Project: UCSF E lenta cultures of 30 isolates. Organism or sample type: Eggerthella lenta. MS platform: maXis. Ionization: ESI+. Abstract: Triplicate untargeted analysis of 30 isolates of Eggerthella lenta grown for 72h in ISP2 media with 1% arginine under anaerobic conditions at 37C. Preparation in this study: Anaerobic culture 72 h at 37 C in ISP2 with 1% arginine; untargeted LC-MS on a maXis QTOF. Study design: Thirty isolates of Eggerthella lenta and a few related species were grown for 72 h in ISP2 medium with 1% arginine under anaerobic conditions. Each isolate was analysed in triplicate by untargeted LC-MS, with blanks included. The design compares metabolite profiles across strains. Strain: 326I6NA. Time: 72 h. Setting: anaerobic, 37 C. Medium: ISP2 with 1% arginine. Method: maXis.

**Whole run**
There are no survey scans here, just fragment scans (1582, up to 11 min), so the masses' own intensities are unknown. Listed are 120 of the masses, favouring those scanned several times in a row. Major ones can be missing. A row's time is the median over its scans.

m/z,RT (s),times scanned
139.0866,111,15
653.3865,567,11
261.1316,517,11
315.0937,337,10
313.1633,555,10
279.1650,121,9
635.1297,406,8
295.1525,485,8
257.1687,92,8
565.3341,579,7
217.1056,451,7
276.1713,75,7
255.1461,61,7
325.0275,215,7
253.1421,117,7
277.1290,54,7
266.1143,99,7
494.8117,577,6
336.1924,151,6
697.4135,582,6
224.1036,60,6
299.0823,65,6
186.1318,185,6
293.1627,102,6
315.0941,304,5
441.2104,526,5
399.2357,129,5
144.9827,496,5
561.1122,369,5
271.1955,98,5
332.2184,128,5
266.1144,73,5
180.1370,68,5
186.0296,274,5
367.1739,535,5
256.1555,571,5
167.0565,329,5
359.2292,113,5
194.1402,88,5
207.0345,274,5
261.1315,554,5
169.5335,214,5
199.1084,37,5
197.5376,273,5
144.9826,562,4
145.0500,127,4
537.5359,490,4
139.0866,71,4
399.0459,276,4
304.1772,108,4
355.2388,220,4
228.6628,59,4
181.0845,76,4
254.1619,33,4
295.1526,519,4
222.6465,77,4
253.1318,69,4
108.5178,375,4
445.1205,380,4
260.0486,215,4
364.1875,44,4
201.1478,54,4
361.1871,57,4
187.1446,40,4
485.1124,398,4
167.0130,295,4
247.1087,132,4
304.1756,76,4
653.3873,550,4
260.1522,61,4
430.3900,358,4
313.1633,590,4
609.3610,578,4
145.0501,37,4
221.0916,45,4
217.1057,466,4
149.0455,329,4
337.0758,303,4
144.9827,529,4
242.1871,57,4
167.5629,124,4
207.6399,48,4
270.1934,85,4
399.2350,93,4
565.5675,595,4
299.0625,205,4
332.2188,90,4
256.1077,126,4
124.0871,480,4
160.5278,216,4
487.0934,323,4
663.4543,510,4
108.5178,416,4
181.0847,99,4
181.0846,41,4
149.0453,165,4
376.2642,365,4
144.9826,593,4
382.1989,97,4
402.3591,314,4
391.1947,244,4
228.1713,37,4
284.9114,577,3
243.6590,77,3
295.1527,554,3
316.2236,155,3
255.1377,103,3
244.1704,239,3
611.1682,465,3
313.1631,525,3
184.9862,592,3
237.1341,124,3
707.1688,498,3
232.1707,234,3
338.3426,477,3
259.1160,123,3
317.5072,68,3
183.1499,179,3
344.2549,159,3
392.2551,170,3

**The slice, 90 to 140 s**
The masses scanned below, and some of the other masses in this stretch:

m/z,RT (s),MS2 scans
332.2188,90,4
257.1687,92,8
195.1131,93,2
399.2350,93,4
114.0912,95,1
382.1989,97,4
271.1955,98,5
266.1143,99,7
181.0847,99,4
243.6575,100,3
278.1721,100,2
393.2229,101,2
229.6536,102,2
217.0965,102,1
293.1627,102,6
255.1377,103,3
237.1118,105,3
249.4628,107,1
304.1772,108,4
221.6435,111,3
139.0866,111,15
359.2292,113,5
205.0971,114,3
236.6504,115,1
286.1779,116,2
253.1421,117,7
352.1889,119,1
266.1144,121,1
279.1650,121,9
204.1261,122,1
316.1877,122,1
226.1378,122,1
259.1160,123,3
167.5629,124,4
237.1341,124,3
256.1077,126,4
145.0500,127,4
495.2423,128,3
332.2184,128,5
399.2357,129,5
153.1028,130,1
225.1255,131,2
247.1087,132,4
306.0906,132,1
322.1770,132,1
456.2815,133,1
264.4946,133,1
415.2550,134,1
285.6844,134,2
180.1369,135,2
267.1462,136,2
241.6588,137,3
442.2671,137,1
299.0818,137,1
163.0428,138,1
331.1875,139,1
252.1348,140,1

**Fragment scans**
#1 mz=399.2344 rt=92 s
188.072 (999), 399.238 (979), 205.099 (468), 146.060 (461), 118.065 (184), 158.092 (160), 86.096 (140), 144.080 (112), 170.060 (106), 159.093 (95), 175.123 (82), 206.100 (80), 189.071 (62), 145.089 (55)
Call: Tentatively Pyroglutamylisoleucylarginine, CCC(C)C(NC(=O)C1CCC(=O)N1)C(=O)NC(CCCN=C(N)N)C(=O)O or a related isomer (C17H30N6O5, [M+H]+). (p = 0.64).
Fragment ions: 86.096: C5H12N+; 118.065: C8H8N+; 146.060: C9H8NO+; 158.092: C6H12N3O2+; 170.060: C11H8NO+; 175.123: C11H15N2+; 188.072: C11H10NO2+; 205.099: C11H13N2O2+; 399.238: C17H31N6O5+ (precursor)

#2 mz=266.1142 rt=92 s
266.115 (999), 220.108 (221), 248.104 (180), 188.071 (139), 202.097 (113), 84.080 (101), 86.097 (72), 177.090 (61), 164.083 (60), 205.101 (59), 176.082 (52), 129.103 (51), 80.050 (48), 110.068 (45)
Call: Likely formula C12H15N3O4 ([M+H]+, ion C12H16N3O4+). A better scan would help confirm this. (p = 0.74).
Fragment ions: 80.050: C5H6N+; 84.080: C5H10N+; 86.097: C5H12N+; 129.103: C6H13N2O+; 164.083: C8H10N3O+; 176.082: C9H10N3O+ (loss of C3H6O3); 177.090: C11H13O2+ (loss of CH3N3O2); 188.071: C11H10NO2+ (loss of CH6N2O2); 202.097: C11H12N3O+ (loss of CH2O2 + H2O); 220.108: C11H14N3O2+ (loss of CH2O2); 248.104: C12H14N3O3+ (loss of H2O); 266.115: C12H16N3O4+ (precursor)

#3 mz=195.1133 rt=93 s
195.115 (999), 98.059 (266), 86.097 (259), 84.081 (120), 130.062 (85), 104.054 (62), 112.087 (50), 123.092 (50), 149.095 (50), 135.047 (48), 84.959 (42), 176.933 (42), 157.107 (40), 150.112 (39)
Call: Ion formula C10H15N2O2+; adduct and structure open.

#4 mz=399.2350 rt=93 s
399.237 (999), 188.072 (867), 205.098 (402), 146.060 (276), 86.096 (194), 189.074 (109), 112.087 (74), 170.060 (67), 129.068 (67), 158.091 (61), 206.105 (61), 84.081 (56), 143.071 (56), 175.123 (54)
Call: Best ion formula, uncertain: C17H31N6O5+.

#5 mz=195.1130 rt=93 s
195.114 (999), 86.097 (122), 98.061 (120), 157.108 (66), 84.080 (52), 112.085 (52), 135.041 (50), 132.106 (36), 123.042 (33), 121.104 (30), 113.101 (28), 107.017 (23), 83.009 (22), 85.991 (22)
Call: Best ion formula, uncertain: C10H15N2O2+.

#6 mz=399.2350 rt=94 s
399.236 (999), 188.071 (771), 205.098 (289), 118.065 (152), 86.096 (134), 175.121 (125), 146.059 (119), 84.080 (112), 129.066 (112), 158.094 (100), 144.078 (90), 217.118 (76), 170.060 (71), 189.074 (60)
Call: Tentatively Pyroglutamylisoleucylarginine, CCC(C)C(NC(=O)C1CCC(=O)N1)C(=O)NC(CCCN=C(N)N)C(=O)O or a related isomer (C17H30N6O5, [M+H]+). (p = 0.64).
Fragment ions: 84.080: C5H10N+; 86.096: C5H12N+; 118.065: C8H8N+; 129.066: C5H9N2O2+; 170.060: C11H8NO+; 188.071: C11H10NO2+; 205.098: C11H13N2O2+; 217.118: C9H17N2O4+; 399.236: C17H31N6O5+ (precursor)

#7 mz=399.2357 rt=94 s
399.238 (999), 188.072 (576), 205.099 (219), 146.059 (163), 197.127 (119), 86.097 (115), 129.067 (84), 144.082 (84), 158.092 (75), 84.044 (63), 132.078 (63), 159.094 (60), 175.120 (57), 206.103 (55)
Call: Tentatively Pyroglutamylisoleucylarginine, CCC(C)C(NC(=O)C1CCC(=O)N1)C(=O)NC(CCCN=C(N)N)C(=O)O or a related isomer (C17H30N6O5, [M+H]+). (p = 0.64).
Fragment ions: 84.044: C4H6NO+; 86.097: C5H12N+; 129.067: C5H9N2O2+; 146.059: C7H6N4+•; 158.092: C6H12N3O2+; 175.120: C6H15N4O2+; 188.072: C11H10NO2+; 197.127: C8H15N5O+•; 399.238: C17H31N6O5+ (precursor)

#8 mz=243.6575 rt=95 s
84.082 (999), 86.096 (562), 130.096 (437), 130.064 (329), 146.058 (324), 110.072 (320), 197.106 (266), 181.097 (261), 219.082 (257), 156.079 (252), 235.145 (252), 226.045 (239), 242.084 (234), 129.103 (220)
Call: Formula: undetermined. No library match.

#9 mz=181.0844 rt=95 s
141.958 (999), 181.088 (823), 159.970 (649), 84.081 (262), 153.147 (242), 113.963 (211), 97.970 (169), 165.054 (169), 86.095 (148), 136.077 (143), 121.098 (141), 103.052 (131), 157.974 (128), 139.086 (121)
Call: Likely inorganic or metal-containing ion. A better scan would help confirm this. (p = 0.78)

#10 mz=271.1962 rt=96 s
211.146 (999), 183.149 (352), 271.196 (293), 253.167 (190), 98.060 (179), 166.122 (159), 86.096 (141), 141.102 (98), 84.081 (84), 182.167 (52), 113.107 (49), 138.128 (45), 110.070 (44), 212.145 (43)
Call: Best ion formula, uncertain: C12H24N5O2+. The selected precursor is its M+1 isotope peak. (p = 0.60)

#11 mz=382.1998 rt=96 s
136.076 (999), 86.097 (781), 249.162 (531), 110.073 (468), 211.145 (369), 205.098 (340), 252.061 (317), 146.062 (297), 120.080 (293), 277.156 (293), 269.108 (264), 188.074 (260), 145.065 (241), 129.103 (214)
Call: Best ion formula, uncertain: C18H28N3O6+. A better scan would help confirm this. (p = 0.81).
Fragment ions: 86.097: C5H12N+; 129.103: C6H13N2O+; 136.076: C8H10NO+; 145.065: C10H9O+; 205.098: C11H13N2O2+; 211.145: C11H19N2O2+; 252.061: C10H10N3O5+; 277.156: C15H21N2O3+
Structure candidates for C18H27N3O6 [M+H]+, most likely first: Tyr-Ser-Leu, CC(C)CC(NC(=O)C(CO)NC(=O)C(N)Cc1ccc(O)cc1)C(=O)O 7%; Leu-Tyr-Ser, CC(C)CC(N)C(=O)NC(Cc1ccc(O)cc1)C(=O)NC(CO)C(=O)O 5%; Tyr-Leu-Ser, CC(C)CC(NC(=O)C(N)Cc1ccc(O)cc1)C(=O)NC(CO)C(=O)O 4%; Ile-Tyr-Ser, CCC(C)C(N)C(=O)NC(Cc1ccc(O)cc1)C(=O)NC(CO)C(=O)O 3%; Leu-Ser-Tyr, CC(C)CC(N)C(=O)NC(CO)C(=O)NC(Cc1ccc(O)cc1)C(=O)O 3%; other 78%

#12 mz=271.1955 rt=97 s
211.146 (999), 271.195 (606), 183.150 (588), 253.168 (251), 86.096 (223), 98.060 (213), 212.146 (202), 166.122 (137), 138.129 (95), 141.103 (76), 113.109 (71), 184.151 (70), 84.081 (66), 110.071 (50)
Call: Small ions: 138.129 C9H16N+, 86.096 C5H12N+, 84.081 C5H10N+. Commonly read as 86.096 (leucine or isoleucine immonium), though other structures fit. Formula: undetermined. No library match.

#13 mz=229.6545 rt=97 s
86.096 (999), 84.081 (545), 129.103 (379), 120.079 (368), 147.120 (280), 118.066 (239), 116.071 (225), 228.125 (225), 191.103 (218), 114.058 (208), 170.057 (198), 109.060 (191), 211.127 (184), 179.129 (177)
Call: Formula: undetermined. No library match.

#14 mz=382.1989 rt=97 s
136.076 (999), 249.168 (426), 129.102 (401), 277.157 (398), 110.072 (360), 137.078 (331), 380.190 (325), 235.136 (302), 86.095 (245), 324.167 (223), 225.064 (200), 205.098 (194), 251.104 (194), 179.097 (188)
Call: Best ion formula, uncertain: C18H28N3O6+. A better scan would help confirm this. (p = 0.81).
Fragment ions: 110.072: C5H8N3+; 129.102: C6H13N2O+; 136.076: C8H10NO+; 205.098: C11H13N2O2+; 225.064: C10H11NO5+•; 235.136: C17H17N+•; 251.104: C12H15N2O4+; 324.167: C16H24N2O5+•
Structure candidates for C18H27N3O6 [M+H]+, most likely first: Tyr-Ser-Leu, CC(C)CC(NC(=O)C(CO)NC(=O)C(N)Cc1ccc(O)cc1)C(=O)O 7%; Leu-Tyr-Ser, CC(C)CC(N)C(=O)NC(Cc1ccc(O)cc1)C(=O)NC(CO)C(=O)O 5%; Tyr-Leu-Ser, CC(C)CC(NC(=O)C(N)Cc1ccc(O)cc1)C(=O)NC(CO)C(=O)O 4%; Ile-Tyr-Ser, CCC(C)C(N)C(=O)NC(Cc1ccc(O)cc1)C(=O)NC(CO)C(=O)O 3%; Leu-Ser-Tyr, CC(C)CC(N)C(=O)NC(CO)C(=O)NC(Cc1ccc(O)cc1)C(=O)O 3%; other 78%

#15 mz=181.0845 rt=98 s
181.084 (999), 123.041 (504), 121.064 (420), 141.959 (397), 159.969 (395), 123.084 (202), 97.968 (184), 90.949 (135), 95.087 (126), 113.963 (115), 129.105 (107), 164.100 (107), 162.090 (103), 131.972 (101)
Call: Likely inorganic or metal-containing ion. A better scan would help confirm this. (p = 0.78)

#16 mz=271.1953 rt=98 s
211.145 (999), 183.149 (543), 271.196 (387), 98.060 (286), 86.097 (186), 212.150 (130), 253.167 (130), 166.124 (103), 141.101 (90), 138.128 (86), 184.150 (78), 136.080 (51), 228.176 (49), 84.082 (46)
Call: Small ions: 138.128 C9H16N+, 86.097 C5H12N+. Commonly read as 86.097 (leucine or isoleucine immonium), though other structures fit. Formula: undetermined. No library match.

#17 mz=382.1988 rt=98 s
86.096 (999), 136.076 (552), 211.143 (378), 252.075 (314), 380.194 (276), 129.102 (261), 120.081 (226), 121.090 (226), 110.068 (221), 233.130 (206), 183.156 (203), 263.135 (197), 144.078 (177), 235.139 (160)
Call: Best ion formula, uncertain: C18H28N3O6+. A better scan would help confirm this. (p = 0.81).
Fragment ions: 86.096: C5H12N+; 120.081: C8H10N+; 129.102: C6H13N2O+; 136.076: C8H10NO+; 144.078: C5H10N3O2+; 211.143: C11H19N2O2+; 233.130: C13H17N2O2+; 252.075: C11H12N2O5+•
Structure candidates for C18H27N3O6 [M+H]+, most likely first: Tyr-Ser-Leu, CC(C)CC(NC(=O)C(CO)NC(=O)C(N)Cc1ccc(O)cc1)C(=O)O 7%; Leu-Tyr-Ser, CC(C)CC(N)C(=O)NC(Cc1ccc(O)cc1)C(=O)NC(CO)C(=O)O 5%; Tyr-Leu-Ser, CC(C)CC(NC(=O)C(N)Cc1ccc(O)cc1)C(=O)NC(CO)C(=O)O 4%; Ile-Tyr-Ser, CCC(C)C(N)C(=O)NC(Cc1ccc(O)cc1)C(=O)NC(CO)C(=O)O 3%; Leu-Ser-Tyr, CC(C)CC(N)C(=O)NC(CO)C(=O)NC(Cc1ccc(O)cc1)C(=O)O 3%; other 78%

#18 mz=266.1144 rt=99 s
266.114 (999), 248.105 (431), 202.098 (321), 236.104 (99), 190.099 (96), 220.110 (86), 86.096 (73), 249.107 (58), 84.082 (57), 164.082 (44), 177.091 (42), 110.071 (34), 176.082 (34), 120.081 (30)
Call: Likely formula C12H15N3O4 ([M+H]+, ion C12H16N3O4+). (p = 0.87).
Fragment ions: 84.082: C5H10N+; 86.096: C5H12N+; 110.071: C5H8N3+; 120.081: C8H10N+; 164.082: C8H10N3O+; 176.082: C9H10N3O+ (loss of C3H6O3); 177.091: C11H13O2+ (loss of CH3N3O2); 190.099: C10H12N3O+ (loss of C2H4O3); 202.098: C11H12N3O+ (loss of CH2O2 + H2O); 236.104: C11H14N3O3+ (loss of CH2O); 248.105: C12H14N3O3+ (loss of H2O); 266.114: C12H16N3O4+ (precursor)

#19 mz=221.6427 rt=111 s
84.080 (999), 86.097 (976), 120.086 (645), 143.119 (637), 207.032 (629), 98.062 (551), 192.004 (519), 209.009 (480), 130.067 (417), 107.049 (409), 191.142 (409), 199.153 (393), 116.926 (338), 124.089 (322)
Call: Formula: undetermined. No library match.

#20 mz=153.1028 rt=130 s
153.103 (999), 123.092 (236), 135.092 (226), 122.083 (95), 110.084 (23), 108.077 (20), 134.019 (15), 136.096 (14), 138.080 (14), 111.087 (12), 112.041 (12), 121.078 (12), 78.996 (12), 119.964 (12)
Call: Likely formula C8H12N2O ([M+H]+, ion C8H13N2O+). (p = 0.95).
Fragment ions: 122.083: C7H10N2+•; 123.092: C7H11N2+ (loss of CH2O); 135.092: C8H11N2+ (loss of H2O); 153.103: C8H13N2O+ (precursor)

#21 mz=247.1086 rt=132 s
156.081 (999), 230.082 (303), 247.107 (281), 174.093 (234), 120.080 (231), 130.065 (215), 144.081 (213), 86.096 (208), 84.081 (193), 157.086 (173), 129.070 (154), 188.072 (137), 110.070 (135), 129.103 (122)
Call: Likely formula C13H14N2O3 ([M+H]+, ion C13H15N2O3+). (p = 0.91).
Fragment ions: 84.081: C5H10N+; 120.080: C8H10N+; 129.070: C10H9+; 130.065: C9H8N+; 144.081: C10H10N+; 156.081: C11H10N+ (loss of C2H5NO3); 188.072: C11H10NO2+ (loss of C2H5NO); 230.082: C13H12NO3+ (loss of NH3); 247.107: C13H15N2O3+ (precursor)
Structure candidates for C13H14N2O3 [M+H]+, most likely first: O=C(O)C1Cc2c([nH]c3ccccc23)C(CO)N1 43%; 2-amino-5-(1H-indol-3-yl)-4-oxopentanoic acid, NC(CC(=O)Cc1c[nH]c2ccccc12)C(=O)O 4%; other 53%

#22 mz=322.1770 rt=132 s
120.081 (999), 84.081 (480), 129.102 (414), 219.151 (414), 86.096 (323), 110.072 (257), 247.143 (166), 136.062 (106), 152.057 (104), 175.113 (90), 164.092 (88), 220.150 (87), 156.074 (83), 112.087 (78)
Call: Likely formula C16H23N3O4 ([M+H]+, ion C16H24N3O4+). (p = 0.96).
Fragment ions: 84.081: C5H10N+; 86.096: C5H12N+; 110.072: C5H8N3+; 112.087: C5H10N3+; 120.081: C8H10N+; 129.102: C6H13N2O+; 136.062: C4H10NO4+; 164.092: C6H14NO4+
Structure candidates for C16H23N3O4 [M+H]+, most likely first: Phe-Val-Gly, CC(C)C(NC(=O)C(N)Cc1ccccc1)C(=O)NCC(=O)O 17%; Val-Phe-Gly, CC(C)C(N)C(=O)NC(Cc1ccccc1)C(=O)NCC(=O)O 8%; Phe-Gly-Val, CC(C)C(NC(=O)CNC(=O)C(N)Cc1ccccc1)C(=O)O 4%; other 71%

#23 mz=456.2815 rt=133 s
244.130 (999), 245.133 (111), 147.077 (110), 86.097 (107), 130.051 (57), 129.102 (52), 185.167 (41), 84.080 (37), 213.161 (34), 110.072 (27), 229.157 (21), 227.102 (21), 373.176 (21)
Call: Ion formula C21H38N5O6+; adduct and structure open. (p = 0.99).
Fragment ions: 86.097: C5H12N+; 129.102: C6H13N2O+; 130.051: C5H8NO3+; 147.077: C5H11N2O3+; 244.130: C10H18N3O4+

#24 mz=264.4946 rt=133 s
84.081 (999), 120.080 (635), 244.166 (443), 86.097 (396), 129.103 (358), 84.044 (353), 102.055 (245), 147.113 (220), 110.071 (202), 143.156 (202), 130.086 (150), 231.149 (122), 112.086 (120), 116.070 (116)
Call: Formula: undetermined. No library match.

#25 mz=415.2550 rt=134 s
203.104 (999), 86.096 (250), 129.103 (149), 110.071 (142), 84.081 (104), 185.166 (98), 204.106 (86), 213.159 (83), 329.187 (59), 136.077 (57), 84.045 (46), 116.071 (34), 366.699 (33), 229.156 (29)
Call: Best ion formula, uncertain: C19H35N4O6+. A better scan would help confirm this. (p = 0.68).
Fragment ions: 84.045: C4H6NO+; 84.081: C5H10N+; 86.096: C5H12N+; 110.071: C5H8N3+; 129.103: C6H13N2O+; 136.077: C8H10NO+; 185.166: C10H21N2O+; 203.104: C8H15N2O4+; 213.159: C11H21N2O2+

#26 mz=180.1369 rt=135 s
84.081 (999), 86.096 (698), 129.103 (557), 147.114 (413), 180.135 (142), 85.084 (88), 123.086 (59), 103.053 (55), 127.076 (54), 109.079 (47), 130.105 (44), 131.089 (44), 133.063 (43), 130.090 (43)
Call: Small ions: 86.096 C5H12N+, 84.081 C5H10N+. Commonly read as 86.096 (leucine or isoleucine immonium), 84.081 (lysine or pipecolate immonium), though other structures fit. Formula: undetermined. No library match.

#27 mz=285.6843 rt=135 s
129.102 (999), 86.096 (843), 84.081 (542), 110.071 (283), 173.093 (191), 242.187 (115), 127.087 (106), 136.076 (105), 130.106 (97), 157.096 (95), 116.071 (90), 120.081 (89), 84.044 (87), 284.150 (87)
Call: Small ions: 84.081 C5H10N+, 84.044 C4H6NO+. Commonly read as 84.081 (lysine or pipecolate immonium), though other structures fit. Formula: undetermined. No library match.

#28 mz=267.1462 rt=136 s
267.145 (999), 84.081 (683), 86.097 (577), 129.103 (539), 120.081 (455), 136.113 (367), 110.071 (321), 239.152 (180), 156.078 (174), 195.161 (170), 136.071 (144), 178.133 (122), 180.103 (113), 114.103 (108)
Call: Best ion formula, uncertain: C12H19N4O3+. (p = 0.76).
Fragment ions: 84.081: C5H10N+; 86.097: C5H12N+; 110.071: C5H8N3+; 114.103: C5H12N3+; 120.081: C8H10N+; 129.103: C6H13N2O+; 136.071: C3H10N3O3+; 136.113: C9H14N+; 156.078: C6H10N3O2+; 180.103: C10H14NO2+ (loss of C2H5N3O); 195.161: C10H19N4+ (loss of C2O3); 239.152: C11H19N4O2+ (loss of CO); 267.145: C12H19N4O3+ (precursor)

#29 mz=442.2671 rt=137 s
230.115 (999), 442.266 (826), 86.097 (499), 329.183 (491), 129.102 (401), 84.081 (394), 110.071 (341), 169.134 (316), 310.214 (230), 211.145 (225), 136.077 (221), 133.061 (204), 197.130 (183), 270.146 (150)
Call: Likely formula C20H35N5O6 ([M+H]+, ion C20H36N5O6+). (p = 0.79).
Fragment ions: 84.081: C5H10N+; 86.097: C5H12N+; 110.071: C5H8N3+; 129.102: C6H13N2O+; 133.061: C4H9N2O3+; 169.134: C9H17N2O+; 197.130: C10H17N2O2+; 211.145: C11H19N2O2+; 230.115: C9H16N3O4+; 270.146: C12H20N3O4+; 310.214: C16H28N3O3+; 329.183: C14H25N4O5+; 442.266: C20H36N5O6+ (precursor)

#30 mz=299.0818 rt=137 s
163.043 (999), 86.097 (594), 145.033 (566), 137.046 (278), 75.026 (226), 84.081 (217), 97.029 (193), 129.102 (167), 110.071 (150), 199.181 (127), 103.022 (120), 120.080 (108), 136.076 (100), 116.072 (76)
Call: Likely 5'-Methylthioinosine, CSCC1OC(n2cnc3c(=O)[nH]cnc32)C(O)C1O (C11H14N4O4S, [M+H]+). (p = 0.75).
Fragment ions: 75.026: C3H7S+; 84.081: C5H10N+; 86.097: C5H12N+; 97.029: C5H5O2+; 110.071: C5H8N3+; 116.072: C5H10NO2+; 120.080: C8H10N+; 136.076: C8H10NO+; 137.046: C5H5N4O+ from *n1cnc2c(=O)[nH]cnc21; 145.033: C6H9O2S+; 163.043: C6H11O3S+ from *C1OC(CSC)C(O)C1O
Structure candidates for C11H14N4O4S [M+H]+, most likely first: 5'-Methylthioinosine, CSCC1OC(n2cnc3c(=O)[nH]cnc32)C(O)C1O 75%; other 25%

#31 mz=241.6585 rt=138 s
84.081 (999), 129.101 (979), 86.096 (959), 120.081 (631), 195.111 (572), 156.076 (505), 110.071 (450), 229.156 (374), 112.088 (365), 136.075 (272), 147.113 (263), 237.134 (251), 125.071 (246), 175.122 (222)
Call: Formula: undetermined. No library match.

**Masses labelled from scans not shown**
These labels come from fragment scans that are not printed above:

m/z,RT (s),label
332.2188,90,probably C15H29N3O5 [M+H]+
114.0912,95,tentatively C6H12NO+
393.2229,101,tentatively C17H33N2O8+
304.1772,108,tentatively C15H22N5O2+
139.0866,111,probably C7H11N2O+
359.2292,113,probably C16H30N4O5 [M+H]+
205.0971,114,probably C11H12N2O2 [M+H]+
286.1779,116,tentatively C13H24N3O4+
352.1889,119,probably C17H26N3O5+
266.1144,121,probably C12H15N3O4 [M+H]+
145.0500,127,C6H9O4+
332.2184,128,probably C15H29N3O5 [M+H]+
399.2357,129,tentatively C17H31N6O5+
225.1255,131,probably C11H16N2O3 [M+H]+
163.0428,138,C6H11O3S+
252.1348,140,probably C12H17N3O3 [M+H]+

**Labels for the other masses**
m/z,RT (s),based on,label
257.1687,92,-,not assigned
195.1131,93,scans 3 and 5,probably C10H15N2O2+
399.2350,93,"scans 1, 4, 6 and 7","tentatively Pyroglutamylisoleucylarginine or an isomer, C17H30N6O5 [M+H]+"
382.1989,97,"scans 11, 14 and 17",tentatively C18H28N3O6+
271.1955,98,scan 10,perhaps an isotope peak of C12H24N5O2+
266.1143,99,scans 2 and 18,probably C12H15N3O4 [M+H]+
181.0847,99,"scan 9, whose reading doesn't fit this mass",not assigned
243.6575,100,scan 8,not assigned
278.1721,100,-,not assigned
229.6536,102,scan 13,not assigned
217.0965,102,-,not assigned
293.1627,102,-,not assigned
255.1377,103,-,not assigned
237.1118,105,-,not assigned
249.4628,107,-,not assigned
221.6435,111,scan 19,not assigned
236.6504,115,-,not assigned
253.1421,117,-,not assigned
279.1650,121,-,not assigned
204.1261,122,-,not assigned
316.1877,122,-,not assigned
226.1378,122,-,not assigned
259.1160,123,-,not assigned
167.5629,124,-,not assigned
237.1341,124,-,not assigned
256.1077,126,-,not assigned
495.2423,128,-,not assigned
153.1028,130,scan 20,probably C8H12N2O [M+H]+
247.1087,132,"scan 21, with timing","probably C13H14N2O3 [M+H]+, though it may just be [M+Na]+ of the molecule that gives 225.1255 (C11H16N2O3)"
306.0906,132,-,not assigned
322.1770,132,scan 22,probably C16H23N3O4 [M+H]+
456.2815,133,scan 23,C21H38N5O6+
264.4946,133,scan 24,not assigned
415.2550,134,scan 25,tentatively C19H35N4O6+
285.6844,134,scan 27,not assigned
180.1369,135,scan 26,not assigned
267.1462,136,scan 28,tentatively C12H19N4O3+
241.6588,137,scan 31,not assigned
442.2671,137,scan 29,probably C20H35N5O6 [M+H]+
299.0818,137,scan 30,"likely 5'-Methylthioinosine, C11H14N4O4S [M+H]+"
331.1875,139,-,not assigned